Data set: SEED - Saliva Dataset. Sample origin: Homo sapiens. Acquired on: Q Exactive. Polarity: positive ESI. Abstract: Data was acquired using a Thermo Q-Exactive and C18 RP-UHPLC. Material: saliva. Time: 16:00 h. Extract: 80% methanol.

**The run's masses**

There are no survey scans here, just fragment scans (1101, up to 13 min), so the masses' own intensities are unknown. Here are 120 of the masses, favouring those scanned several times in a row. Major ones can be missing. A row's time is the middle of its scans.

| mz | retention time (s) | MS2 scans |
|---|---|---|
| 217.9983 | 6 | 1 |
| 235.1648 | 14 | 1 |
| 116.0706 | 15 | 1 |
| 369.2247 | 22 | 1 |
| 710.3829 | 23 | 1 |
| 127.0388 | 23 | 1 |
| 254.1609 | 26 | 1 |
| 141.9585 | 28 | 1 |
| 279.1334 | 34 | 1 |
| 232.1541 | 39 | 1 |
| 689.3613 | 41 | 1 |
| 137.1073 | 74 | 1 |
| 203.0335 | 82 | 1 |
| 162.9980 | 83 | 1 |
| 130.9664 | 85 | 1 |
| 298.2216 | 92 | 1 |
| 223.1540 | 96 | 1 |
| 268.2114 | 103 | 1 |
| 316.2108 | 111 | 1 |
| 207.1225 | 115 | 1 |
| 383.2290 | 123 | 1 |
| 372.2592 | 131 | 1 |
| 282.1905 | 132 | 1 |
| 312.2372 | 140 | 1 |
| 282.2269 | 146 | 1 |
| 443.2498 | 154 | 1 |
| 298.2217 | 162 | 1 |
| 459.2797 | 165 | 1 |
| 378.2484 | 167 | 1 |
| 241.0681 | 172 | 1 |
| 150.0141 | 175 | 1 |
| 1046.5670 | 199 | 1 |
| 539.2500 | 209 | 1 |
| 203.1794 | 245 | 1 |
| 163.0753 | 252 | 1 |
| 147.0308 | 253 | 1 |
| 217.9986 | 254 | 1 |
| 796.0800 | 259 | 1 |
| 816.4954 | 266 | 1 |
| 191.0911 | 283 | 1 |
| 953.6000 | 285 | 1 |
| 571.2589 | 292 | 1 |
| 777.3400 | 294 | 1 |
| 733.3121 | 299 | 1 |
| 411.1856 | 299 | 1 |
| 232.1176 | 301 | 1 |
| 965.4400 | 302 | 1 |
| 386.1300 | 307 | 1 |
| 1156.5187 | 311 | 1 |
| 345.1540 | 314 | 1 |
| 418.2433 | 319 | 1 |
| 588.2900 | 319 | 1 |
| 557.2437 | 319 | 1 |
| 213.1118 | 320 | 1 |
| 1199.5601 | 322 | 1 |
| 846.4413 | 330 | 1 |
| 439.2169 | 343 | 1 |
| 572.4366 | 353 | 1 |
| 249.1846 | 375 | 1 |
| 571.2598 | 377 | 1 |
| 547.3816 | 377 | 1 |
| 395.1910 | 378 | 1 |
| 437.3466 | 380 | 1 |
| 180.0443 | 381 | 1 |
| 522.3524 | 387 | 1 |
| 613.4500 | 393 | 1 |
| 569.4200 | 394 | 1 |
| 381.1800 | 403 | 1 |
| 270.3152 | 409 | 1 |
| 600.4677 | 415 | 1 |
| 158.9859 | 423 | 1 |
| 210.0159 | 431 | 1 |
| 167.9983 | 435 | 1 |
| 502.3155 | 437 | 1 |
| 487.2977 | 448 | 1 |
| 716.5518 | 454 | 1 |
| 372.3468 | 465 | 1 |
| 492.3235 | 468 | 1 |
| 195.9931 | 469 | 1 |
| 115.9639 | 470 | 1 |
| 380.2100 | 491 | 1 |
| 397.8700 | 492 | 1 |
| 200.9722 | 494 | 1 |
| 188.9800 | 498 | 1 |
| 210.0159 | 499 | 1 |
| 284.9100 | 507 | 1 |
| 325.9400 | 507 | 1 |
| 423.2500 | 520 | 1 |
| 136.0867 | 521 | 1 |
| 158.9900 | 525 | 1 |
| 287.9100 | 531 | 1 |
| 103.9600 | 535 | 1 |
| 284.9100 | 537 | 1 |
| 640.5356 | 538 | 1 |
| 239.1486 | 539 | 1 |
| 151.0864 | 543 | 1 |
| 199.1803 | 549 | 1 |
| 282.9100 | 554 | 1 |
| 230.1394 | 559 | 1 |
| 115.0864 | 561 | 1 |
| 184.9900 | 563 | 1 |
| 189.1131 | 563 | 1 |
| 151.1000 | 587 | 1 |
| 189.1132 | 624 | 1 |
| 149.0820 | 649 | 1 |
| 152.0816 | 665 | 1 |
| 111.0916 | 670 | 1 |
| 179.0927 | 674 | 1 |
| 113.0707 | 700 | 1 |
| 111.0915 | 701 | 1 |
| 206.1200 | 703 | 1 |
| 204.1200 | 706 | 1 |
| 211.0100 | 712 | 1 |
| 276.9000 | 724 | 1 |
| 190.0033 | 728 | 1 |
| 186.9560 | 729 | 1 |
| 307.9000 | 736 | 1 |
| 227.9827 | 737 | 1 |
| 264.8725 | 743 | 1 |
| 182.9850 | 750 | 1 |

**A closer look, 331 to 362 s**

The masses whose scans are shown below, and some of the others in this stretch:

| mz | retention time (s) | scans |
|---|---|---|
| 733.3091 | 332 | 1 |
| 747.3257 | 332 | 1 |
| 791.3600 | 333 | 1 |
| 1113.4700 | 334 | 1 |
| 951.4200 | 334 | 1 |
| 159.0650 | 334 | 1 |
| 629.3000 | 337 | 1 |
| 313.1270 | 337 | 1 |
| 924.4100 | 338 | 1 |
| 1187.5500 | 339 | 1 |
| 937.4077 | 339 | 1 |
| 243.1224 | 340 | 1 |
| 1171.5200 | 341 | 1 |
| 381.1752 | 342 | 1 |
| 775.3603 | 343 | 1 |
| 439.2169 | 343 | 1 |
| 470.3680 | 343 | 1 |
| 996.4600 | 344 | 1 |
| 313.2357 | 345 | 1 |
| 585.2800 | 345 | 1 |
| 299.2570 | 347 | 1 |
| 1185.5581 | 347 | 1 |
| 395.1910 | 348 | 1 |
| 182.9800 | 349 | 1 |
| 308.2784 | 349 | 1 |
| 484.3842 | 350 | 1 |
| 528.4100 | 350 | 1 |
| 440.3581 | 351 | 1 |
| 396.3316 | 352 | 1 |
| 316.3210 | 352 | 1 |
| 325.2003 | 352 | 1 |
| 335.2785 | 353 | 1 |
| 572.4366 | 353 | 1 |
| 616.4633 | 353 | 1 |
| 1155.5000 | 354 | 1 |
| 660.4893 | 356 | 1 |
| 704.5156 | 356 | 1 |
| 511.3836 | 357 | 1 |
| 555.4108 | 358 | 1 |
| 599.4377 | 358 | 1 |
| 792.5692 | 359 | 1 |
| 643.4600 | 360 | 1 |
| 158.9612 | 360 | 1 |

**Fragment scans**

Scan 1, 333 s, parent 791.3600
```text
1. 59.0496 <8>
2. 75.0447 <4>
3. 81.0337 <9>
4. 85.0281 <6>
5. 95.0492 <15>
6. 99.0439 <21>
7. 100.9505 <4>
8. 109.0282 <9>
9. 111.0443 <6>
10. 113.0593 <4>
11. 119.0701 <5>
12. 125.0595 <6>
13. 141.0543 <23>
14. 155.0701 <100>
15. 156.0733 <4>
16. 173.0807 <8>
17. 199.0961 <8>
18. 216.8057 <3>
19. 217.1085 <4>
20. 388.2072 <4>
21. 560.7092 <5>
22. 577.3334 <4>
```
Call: Small ions: 155.0701 C8H11O3+, 125.0595 C7H9O2+, 119.0701 C5H11O3+, 111.0443 C6H7O2+, 99.0439 C5H7O2+, 95.0492 C6H7O+, 85.0281 C4H5O2+, 81.0337 C5H5O+, 59.0496 C3H7O+. No confident formula. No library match.

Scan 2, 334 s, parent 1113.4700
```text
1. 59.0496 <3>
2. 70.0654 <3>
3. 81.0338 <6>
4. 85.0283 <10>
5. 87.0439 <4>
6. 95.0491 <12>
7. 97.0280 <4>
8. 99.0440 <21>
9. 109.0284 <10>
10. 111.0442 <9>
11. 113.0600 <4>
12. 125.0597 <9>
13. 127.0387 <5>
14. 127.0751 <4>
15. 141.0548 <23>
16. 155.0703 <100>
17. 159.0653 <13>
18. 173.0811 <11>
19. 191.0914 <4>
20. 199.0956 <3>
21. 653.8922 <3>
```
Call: Small ions: 155.0703 C8H11O3+, 141.0548 C7H9O3+, 125.0597 C7H9O2+, 111.0442 C6H7O2+, 109.0284 C6H5O2+, 99.0440 C5H7O2+, 95.0491 C6H7O+, 85.0283 C4H5O2+, 81.0338 C5H5O+. No confident formula. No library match.

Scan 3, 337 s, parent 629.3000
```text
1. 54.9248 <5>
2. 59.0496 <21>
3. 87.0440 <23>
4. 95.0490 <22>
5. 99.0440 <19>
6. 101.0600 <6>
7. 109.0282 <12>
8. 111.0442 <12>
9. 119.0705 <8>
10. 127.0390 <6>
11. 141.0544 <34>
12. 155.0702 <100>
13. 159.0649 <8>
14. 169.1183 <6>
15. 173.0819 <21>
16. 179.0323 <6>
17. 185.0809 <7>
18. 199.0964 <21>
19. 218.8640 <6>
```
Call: Ion formula probably C27H49O16+. Another ion of the same compound would help confirm this.
Peaks: 59.0496 = C3H7O+; 87.0440 = C4H7O2+; 95.0490 = C6H7O+; 99.0440 = C5H7O2+; 101.0600 = C5H9O2+; 109.0282 = C6H5O2+; 111.0442 = C6H7O2+; 119.0705 = C5H11O3+; 127.0390 = C6H7O3+; 141.0544 = C7H9O3+; 155.0702 = C8H11O3+; 159.0649 = C7H11O4+; 185.0809 = C9H13O4+; 199.0964 = C10H15O4+

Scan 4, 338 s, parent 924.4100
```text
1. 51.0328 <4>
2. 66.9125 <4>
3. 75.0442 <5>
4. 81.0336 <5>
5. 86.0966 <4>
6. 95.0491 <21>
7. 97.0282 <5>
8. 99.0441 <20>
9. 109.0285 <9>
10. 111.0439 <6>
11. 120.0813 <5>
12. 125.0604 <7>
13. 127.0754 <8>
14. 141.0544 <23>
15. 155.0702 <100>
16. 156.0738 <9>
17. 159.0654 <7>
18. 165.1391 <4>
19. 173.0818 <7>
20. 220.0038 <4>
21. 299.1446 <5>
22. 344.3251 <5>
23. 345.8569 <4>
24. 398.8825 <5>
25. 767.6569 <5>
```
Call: Small ions: 159.0654 C7H11O4+, 155.0702 C8H11O3+, 127.0754 C7H11O2+, 125.0604 C7H9O2+, 120.0813 C8H10N+, 111.0439 C6H7O2+, 109.0285 C6H5O2+, 99.0441 C5H7O2+, 95.0491 C6H7O+, 81.0336 C5H5O+, 75.0442 C3H7O2+. No confident formula. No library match.

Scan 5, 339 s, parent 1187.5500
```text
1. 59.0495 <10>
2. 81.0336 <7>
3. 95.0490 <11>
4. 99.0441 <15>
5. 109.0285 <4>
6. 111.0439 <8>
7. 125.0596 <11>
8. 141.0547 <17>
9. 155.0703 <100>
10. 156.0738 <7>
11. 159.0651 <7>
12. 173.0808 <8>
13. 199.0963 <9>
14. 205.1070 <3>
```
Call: Small ions: 155.0703 C8H11O3+, 141.0547 C7H9O3+, 125.0596 C7H9O2+, 99.0441 C5H7O2+, 95.0490 C6H7O+, 81.0336 C5H5O+, 59.0495 C3H7O+. No confident formula. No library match.

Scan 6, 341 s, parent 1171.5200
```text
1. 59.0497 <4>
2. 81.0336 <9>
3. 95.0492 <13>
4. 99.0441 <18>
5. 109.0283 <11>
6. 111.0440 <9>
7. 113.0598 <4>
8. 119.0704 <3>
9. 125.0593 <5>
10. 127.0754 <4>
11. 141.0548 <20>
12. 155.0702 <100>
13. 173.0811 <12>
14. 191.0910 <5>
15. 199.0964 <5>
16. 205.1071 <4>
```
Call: Small ions: 155.0702 C8H11O3+, 141.0548 C7H9O3+, 111.0440 C6H7O2+, 109.0283 C6H5O2+, 99.0441 C5H7O2+, 95.0492 C6H7O+, 81.0336 C5H5O+. No confident formula. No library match.

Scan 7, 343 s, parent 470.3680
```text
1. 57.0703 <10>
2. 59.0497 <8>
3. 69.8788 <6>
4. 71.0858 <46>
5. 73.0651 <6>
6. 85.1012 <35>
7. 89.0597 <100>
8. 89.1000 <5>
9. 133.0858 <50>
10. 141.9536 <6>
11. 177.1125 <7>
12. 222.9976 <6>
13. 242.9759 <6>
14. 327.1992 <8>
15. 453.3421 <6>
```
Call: [M+NH4]+ of C23H48O8; a weak lead is CCCCCCCCCOCCOCCOCCOCCOCCOCCOCCO or something close to it. Class: Organooxygen compounds.
Chance of each structure for C23H48O8 [M+NH4]+: CCCCCCCCCOCCOCCOCCOCCOCCOCCOCCO 41%; CCC(C)CCCCCOCCOCCOCCOCCOCCOCCOCCO (in silico) 3%; CC(C)CCCCCCOCCOCCOCCOCCOCCOCCOCCO (in silico) 3%; not listed 53%
Peaks: 57.0703 = C4H9+; 59.0497 = C3H7O+; 71.0858 = C5H11+; 73.0651 = C4H9O+; 85.1012 = C6H13+; 89.0597 = C4H9O2+; 133.0858 = C6H13O3+; 177.1125 = C8H17O4+; 453.3421 = C23H49O8+ (loss of NH3)

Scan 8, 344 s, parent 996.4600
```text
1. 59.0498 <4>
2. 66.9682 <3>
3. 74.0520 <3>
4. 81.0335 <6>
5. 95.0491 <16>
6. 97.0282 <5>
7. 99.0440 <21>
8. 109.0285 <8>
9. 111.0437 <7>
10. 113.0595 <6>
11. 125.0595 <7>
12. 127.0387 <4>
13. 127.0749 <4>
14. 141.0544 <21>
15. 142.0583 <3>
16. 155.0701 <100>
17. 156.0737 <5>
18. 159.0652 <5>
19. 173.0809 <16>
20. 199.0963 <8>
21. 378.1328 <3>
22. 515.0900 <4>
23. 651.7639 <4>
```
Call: Small ions: 155.0701 C8H11O3+, 141.0544 C7H9O3+, 125.0595 C7H9O2+, 109.0285 C6H5O2+, 99.0440 C5H7O2+, 97.0282 C5H5O2+, 95.0491 C6H7O+, 81.0335 C5H5O+. No confident formula. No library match.

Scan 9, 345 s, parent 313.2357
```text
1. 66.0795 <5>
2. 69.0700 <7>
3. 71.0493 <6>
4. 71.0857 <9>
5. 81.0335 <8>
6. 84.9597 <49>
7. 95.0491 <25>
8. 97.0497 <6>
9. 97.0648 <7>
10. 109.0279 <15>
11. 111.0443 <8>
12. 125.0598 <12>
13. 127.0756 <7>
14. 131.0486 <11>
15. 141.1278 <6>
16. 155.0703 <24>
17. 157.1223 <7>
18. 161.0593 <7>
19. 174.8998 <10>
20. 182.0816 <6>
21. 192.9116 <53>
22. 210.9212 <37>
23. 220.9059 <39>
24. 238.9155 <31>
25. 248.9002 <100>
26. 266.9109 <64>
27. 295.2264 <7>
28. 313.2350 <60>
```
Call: Small ions: 157.1223 C9H17O2+, 155.0703 C8H11O3+, 141.1278 C9H17O+, 127.0756 C7H11O2+, 125.0598 C7H9O2+, 111.0443 C6H7O2+, 97.0648 C6H9O+, 95.0491 C6H7O+, 81.0335 C5H5O+, 71.0857 C5H11+, 71.0493 C4H7O+, 69.0700 C5H9+. No confident formula. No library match.

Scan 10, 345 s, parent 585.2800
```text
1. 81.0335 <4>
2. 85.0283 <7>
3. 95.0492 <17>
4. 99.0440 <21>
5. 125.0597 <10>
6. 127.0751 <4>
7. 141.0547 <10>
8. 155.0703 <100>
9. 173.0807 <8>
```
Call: Small ions: 155.0703 C8H11O3+, 141.0547 C7H9O3+, 125.0597 C7H9O2+, 99.0440 C5H7O2+, 95.0492 C6H7O+, 85.0283 C4H5O2+. Formula candidates: C31H41N2O9+ 0.25. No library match.

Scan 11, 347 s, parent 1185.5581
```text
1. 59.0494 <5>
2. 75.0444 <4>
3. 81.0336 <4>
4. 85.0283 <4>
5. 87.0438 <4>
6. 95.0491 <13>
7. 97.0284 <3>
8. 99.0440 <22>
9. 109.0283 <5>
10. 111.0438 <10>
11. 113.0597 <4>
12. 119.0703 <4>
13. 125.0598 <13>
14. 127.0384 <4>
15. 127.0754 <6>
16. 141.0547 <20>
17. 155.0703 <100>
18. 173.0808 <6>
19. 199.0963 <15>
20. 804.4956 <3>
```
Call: Small ions: 155.0703 C8H11O3+, 141.0547 C7H9O3+, 127.0754 C7H11O2+, 125.0598 C7H9O2+, 109.0283 C6H5O2+, 99.0440 C5H7O2+, 95.0491 C6H7O+. No confident formula. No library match.

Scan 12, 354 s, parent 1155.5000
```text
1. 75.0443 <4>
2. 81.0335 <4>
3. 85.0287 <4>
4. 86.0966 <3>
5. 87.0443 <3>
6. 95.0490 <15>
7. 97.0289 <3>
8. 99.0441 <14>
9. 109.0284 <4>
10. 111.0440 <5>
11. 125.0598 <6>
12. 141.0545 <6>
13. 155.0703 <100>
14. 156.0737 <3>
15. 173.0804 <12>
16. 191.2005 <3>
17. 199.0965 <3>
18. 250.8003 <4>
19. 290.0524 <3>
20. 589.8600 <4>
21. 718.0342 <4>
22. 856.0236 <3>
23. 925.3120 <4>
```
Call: Small ions: 155.0703 C8H11O3+, 141.0545 C7H9O3+, 125.0598 C7H9O2+, 99.0441 C5H7O2+, 95.0490 C6H7O+. No confident formula. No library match.

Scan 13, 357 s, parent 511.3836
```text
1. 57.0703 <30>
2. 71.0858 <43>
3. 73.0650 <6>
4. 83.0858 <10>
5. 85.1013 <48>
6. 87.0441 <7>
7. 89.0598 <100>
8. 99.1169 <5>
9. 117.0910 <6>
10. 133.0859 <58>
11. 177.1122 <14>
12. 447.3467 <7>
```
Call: [M+H]+ of C26H54O9; a weak lead is CCCCCCCCCCOCCOCCOCCOCCOCCOCCOCCOCCO or something close to it. Class: Organooxygen compounds.
Peaks: 57.0703 = C4H9+; 71.0858 = C5H11+; 73.0650 = C4H9O+; 83.0858 = C6H11+; 85.1013 = C6H13+; 87.0441 = C4H7O2+; 89.0598 = C4H9O2+; 99.1169 = C7H15+; 117.0910 = C6H13O2+; 133.0859 = C6H13O3+; 177.1122 = C8H17O4+

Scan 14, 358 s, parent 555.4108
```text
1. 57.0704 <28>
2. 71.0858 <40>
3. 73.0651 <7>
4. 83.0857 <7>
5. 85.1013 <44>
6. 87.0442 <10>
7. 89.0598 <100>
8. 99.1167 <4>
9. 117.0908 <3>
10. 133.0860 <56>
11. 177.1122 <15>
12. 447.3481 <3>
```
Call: [M+H]+ of C28H58O10; a weak lead is CCCCCCCCCCOCCOCCOCCOCCOCCOCCOCCOCCOCCO or something close to it. Class: Organooxygen compounds.
Peaks: 57.0704 = C4H9+; 71.0858 = C5H11+; 73.0651 = C4H9O+; 83.0857 = C6H11+; 85.1013 = C6H13+; 87.0442 = C4H7O2+; 89.0598 = C4H9O2+; 133.0860 = C6H13O3+; 177.1122 = C8H17O4+

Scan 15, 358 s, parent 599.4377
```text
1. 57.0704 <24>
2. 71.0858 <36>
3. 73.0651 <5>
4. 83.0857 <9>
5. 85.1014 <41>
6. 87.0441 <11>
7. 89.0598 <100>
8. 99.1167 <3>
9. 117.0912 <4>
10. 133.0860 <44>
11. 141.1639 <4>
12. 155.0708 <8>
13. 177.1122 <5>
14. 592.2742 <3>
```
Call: Ion C30H63O11+, likely [M+H]+ of C30H62O11; structure open. This scan alone may not settle the call.
Chance of each structure for C30H62O11 [M+H]+: CCCCCCCCCCOCCOCCOCCOCCOCCOCCOCCOCCOCCOCCO 48%; not listed 52%
Peaks: 57.0704 = C4H9+; 71.0858 = C5H11+; 73.0651 = C4H9O+; 83.0857 = C6H11+; 85.1014 = C6H13+; 87.0441 = C4H7O2+; 89.0598 = C4H9O2+; 133.0860 = C6H13O3+; 141.1639 = C10H21+; 155.0708 = C8H11O3+; 177.1122 = C8H17O4+

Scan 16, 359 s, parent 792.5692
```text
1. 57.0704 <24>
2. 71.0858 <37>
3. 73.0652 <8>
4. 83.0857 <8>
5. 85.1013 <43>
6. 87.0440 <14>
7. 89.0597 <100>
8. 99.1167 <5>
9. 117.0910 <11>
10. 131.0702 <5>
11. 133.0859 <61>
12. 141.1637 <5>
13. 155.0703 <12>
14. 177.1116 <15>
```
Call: Likely CCCCCCCCCCOCCOCCOCCOCCOCCOCCOCCOCCOCCOCCOCCOCCOCCOCCO or a close isomer (C38H78O15, [M+NH4]+).
Peaks: 57.0704 = C4H9+; 71.0858 = C5H11+; 73.0652 = C4H9O+; 83.0857 = C6H11+; 85.1013 = C6H13+; 87.0440 = C4H7O2+; 89.0597 = C4H9O2+; 99.1167 = C7H15+; 117.0910 = C6H13O2+; 131.0702 = C6H11O3+; 133.0859 = C6H13O3+; 141.1637 = C10H21+; 155.0703 = C8H11O3+; 177.1116 = C8H17O4+

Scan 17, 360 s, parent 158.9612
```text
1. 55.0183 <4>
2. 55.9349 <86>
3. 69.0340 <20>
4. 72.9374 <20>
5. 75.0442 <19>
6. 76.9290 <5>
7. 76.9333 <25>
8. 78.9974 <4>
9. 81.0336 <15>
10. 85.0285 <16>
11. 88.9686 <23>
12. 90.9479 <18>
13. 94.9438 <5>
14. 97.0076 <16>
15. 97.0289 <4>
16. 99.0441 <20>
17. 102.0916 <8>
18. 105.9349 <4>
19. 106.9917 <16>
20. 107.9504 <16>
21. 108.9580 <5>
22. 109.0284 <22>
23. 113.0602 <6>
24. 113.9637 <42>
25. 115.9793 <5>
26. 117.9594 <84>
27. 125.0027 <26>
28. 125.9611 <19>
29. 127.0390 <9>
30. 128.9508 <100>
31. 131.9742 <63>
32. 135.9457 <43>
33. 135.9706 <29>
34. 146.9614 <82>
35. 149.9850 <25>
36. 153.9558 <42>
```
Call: Reads as inorganic or metal-containing ion.

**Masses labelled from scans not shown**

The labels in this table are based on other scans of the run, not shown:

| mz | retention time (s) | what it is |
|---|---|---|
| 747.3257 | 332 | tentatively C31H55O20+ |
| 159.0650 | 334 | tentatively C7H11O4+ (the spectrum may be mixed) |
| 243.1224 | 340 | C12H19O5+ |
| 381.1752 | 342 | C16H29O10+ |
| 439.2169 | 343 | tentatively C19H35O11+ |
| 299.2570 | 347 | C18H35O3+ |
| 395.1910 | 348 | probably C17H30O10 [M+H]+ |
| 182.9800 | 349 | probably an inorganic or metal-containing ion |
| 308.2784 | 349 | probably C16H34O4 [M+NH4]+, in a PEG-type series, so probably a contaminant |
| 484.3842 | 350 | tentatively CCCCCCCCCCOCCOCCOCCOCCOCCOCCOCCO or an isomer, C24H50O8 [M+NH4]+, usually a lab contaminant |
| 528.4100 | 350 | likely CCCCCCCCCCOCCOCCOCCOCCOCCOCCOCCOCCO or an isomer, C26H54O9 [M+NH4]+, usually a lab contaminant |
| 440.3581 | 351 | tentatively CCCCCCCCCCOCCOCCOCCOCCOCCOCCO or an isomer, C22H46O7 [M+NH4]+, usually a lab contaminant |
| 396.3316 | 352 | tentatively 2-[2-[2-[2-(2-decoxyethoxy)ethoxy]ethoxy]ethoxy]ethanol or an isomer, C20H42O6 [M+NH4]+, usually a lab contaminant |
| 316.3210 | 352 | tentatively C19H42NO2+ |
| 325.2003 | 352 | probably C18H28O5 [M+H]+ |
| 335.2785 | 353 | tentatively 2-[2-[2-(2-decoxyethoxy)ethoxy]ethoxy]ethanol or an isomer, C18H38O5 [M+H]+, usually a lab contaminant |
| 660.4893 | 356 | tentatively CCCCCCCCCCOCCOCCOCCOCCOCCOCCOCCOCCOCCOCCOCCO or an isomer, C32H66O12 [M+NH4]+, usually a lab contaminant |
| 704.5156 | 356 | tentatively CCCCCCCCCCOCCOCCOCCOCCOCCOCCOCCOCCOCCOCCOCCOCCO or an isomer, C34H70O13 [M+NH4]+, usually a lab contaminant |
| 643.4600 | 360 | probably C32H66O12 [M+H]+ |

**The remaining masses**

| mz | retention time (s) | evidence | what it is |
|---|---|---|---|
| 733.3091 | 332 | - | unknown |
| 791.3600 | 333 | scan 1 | unknown |
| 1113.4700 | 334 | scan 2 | unknown |
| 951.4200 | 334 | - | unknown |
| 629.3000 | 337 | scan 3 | tentatively C27H49O16+ |
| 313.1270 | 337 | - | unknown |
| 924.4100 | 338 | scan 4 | unknown |
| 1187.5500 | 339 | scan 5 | unknown |
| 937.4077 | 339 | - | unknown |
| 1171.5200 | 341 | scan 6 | unknown |
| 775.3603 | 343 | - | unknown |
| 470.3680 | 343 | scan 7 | tentatively CCCCCCCCCOCCOCCOCCOCCOCCOCCOCCO or an isomer, C23H48O8 [M+NH4]+, usually a lab contaminant |
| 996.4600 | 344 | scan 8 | unknown |
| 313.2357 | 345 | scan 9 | unknown |
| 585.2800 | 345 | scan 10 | unknown |
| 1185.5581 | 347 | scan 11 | unknown |
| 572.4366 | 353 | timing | probably [M+NH4]+ of the molecule that gives 555.4108 (tentatively CCCCCCCCCCOCCOCCOCCOCCOCCOCCOCCOCCOCCO or an isomer), usually a lab contaminant |
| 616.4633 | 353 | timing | probably [M+NH4]+ of the molecule that gives 599.4377 (C30H62O11), in a PEG-type series, so probably a contaminant |
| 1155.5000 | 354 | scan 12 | unknown |
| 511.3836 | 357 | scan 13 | tentatively CCCCCCCCCCOCCOCCOCCOCCOCCOCCOCCOCCO or an isomer, C26H54O9 [M+H]+, usually a lab contaminant |
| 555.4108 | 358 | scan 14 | tentatively CCCCCCCCCCOCCOCCOCCOCCOCCOCCOCCOCCOCCO or an isomer, C28H58O10 [M+H]+, usually a lab contaminant |
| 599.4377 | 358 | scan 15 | probably C30H62O11 [M+H]+, in a PEG-type series, so probably a contaminant |
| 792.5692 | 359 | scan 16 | likely CCCCCCCCCCOCCOCCOCCOCCOCCOCCOCCOCCOCCOCCOCCOCCOCCOCCO or an isomer, C38H78O15 [M+NH4]+, usually a lab contaminant |
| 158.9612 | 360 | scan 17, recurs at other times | probably an inorganic or metal-containing ion (perhaps background, or a peak's tail) |

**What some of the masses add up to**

- At 358 s, 2 masses probably come from one molecule, tentatively CCCCCCCCCCOCCOCCOCCOCCOCCOCCOCCOCCOCCO or an isomer (C28H58O10), usually a lab contaminant: 555.4108 [M+H]+ and 572.4366 [M+NH4]+.
- At 358 s, 2 masses probably come from one molecule, C30H62O11, in a PEG-type series, so probably a contaminant: 599.4377 [M+H]+ and 616.4633 [M+NH4]+.